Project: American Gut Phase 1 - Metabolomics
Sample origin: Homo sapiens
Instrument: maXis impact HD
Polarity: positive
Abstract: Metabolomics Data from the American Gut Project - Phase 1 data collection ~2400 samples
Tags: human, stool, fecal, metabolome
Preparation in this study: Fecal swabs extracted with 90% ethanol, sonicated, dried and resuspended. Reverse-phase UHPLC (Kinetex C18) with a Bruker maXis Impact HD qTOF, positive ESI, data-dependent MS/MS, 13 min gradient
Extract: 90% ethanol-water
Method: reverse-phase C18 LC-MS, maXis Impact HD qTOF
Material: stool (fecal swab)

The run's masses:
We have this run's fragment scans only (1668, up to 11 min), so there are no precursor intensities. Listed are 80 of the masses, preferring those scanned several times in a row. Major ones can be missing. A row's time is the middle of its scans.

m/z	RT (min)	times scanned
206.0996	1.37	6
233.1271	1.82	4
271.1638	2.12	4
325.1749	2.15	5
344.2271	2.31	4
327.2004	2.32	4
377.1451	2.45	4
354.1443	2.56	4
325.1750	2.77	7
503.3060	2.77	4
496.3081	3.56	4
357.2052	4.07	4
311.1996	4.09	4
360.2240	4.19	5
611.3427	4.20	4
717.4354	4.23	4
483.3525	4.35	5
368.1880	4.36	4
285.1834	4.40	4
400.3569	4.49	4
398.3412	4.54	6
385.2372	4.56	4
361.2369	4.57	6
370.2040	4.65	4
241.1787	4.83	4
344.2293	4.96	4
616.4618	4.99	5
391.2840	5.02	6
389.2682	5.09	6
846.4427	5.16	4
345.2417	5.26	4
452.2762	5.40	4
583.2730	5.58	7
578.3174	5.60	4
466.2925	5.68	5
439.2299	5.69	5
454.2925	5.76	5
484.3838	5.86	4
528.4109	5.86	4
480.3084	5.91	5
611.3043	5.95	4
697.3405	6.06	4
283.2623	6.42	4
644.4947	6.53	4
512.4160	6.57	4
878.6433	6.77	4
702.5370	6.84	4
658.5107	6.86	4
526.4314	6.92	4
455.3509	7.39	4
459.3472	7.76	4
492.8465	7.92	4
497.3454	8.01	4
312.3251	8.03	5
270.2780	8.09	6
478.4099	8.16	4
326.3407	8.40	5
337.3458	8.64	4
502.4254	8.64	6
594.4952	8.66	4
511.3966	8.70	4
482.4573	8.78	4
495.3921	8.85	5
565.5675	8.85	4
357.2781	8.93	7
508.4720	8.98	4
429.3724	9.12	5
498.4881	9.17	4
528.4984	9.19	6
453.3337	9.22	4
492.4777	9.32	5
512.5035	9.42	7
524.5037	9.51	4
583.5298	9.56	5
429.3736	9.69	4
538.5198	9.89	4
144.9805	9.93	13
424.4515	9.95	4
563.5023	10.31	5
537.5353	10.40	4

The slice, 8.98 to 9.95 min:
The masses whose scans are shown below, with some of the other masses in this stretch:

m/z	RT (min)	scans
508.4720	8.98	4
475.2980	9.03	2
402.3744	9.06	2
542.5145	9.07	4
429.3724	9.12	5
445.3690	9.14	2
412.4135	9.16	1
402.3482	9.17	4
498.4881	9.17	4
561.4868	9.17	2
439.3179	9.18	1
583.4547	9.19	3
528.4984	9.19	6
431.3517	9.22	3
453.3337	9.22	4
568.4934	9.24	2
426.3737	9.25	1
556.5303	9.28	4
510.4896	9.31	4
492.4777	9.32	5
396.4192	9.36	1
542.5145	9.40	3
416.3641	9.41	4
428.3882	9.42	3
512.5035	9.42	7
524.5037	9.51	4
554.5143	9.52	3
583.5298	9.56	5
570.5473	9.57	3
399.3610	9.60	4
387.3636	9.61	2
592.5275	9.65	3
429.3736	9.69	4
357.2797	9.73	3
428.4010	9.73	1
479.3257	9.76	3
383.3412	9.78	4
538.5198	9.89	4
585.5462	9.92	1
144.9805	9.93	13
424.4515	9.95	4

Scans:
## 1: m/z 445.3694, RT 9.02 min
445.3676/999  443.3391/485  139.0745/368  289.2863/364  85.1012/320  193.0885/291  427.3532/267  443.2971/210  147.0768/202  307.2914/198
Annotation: Ion formula probably C29H49O3+. A better scan would help confirm this.

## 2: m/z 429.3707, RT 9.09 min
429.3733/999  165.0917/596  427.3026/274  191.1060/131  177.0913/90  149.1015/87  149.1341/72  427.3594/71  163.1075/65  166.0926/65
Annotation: Ion formula probably C29H49O2+.
Assigned peaks:
  165.0917 C10H13O2+
  177.0913 C11H13O2+
  191.1060 C12H15O2+
  429.3733 C29H49O2+ (precursor)

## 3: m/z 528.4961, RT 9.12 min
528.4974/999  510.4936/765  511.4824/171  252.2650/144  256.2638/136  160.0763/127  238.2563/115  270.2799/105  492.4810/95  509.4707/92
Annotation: Ion formula C32H66NO4+; adduct and structure open. A better scan would help confirm this.

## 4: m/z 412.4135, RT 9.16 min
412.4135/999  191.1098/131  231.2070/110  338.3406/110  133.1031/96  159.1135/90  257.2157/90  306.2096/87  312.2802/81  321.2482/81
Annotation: Ion formula probably C26H54NO2+. A better scan would help confirm this.

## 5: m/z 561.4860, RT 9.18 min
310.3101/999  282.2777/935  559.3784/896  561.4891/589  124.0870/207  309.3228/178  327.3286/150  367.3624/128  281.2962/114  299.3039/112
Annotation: Ion formula probably C36H65O4+. A better scan would help confirm this.

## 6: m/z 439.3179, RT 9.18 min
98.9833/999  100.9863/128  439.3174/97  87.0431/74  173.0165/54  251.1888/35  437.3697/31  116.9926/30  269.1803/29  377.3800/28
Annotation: Low-mass fragments fit 87.0431 C4H7O2+. Tentative formulas, best first: C22H48O6P+, score 0.13.

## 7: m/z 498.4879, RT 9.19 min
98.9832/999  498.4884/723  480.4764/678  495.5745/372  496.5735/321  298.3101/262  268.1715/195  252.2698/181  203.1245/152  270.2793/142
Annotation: Ion formula probably C31H64NO3+.

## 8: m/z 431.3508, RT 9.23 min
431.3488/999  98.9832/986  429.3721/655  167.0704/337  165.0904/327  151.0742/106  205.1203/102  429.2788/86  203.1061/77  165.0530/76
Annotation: Ion formula probably C28H47O3+. A better scan would help confirm this.

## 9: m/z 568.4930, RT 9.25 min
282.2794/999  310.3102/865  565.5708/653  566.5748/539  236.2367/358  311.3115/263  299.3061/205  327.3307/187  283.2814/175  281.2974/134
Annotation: Ion formula probably C34H66NO5+.

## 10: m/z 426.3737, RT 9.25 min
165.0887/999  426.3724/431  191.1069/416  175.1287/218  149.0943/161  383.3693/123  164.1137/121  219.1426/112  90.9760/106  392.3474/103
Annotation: Not annotated.

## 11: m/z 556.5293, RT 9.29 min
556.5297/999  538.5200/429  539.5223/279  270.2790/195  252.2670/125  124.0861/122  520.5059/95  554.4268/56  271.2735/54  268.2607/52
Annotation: Ion C34H70NO4+, likely [M+H]+ of C34H69NO4; structure open. Class: Sphingolipids.
Assigned peaks:
  252.2670 C17H34N+
  270.2790 C17H36NO+
  520.5059 C34H66NO2+ (loss of 2 H2O)
  538.5200 C34H68NO3+ (loss of H2O)
  556.5297 C34H70NO4+ (precursor)

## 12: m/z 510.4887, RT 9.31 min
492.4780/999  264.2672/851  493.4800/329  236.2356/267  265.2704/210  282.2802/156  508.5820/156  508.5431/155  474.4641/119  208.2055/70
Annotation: Fragments are those of a ceramide. Mass fits Cer 32:1;O2, C32H63NO3, as [M+H]+. Sum composition; the individual chains are not resolved.
Assigned peaks:
  208.2055 C14H26N+
  236.2356 C16H30N+
  264.2672 C18H34N+
  282.2802 C18H36NO+
  474.4641 C32H60NO+ (loss of 2 H2O)
  492.4780 C32H62NO2+ (loss of H2O)

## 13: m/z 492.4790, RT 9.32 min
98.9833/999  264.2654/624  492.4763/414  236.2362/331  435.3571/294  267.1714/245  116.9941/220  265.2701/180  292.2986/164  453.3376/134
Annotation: Appears at about the same time as scan 12, and the two masses fit one molecule, C32H63NO3, as [M+H]+ there and [M+H-H2O]+ here. So this ion is probably C32H62NO2+.

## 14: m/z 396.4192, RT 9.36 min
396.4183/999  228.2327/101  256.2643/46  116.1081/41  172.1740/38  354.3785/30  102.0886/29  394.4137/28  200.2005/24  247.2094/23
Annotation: Tentatively N-dodecyltetradecanamide, CCCCCCCCCCCCCC(=O)NCCCCCCCCCCCC or a related isomer (C26H53NO, [M+H]+).

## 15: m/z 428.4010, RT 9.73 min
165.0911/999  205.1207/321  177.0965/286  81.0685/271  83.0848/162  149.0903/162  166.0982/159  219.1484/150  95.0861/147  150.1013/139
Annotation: Low-mass fragments fit 95.0861 C7H11+, 83.0848 C6H11+.

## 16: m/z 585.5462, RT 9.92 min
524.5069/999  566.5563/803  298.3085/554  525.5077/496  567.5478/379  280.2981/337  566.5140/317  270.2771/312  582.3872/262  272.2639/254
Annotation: Not annotated.

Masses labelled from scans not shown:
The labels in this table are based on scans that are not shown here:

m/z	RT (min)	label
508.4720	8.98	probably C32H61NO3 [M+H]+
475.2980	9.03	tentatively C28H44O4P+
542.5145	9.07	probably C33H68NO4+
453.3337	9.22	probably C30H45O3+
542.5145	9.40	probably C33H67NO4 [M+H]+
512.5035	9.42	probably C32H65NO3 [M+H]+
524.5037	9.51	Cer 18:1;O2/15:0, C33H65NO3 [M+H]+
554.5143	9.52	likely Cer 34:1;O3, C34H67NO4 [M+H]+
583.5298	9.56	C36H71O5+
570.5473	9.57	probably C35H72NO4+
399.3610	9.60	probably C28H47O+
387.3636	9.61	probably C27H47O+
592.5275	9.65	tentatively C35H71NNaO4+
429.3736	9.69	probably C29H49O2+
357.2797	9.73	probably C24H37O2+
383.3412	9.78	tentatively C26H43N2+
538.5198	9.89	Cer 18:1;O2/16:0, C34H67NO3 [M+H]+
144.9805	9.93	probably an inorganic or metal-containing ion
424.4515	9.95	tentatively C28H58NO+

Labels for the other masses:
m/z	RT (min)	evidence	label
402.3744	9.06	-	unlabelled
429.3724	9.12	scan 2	tentatively C29H49O2+
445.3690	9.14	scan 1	tentatively C29H49O3+
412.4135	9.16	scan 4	tentatively C26H54NO2+
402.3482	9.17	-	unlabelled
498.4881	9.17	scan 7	tentatively C31H64NO3+
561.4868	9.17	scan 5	tentatively C36H65O4+
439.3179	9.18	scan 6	unlabelled
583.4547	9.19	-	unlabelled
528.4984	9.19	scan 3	probably C32H66NO4+
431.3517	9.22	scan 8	tentatively C28H47O3+
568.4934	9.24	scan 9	tentatively C34H66NO5+
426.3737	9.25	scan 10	unlabelled
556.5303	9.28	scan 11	probably C34H69NO4 [M+H]+
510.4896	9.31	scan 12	Cer 32:1;O2, C32H63NO3 [M+H]+
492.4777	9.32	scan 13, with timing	probably [M+H-H2O]+ of the molecule that gives 510.4896 (Cer 32:1;O2)
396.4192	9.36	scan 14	tentatively N-dodecyltetradecanamide or an isomer, C26H53NO [M+H]+
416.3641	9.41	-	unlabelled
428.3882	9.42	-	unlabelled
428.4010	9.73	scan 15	unlabelled
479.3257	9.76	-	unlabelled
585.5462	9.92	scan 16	unlabelled

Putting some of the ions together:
- At 9.31 min, 2 masses probably come from one molecule, Cer 32:1;O2 (C32H63NO3): 510.4896 [M+H]+ and 492.4777 [M+H-H2O]+.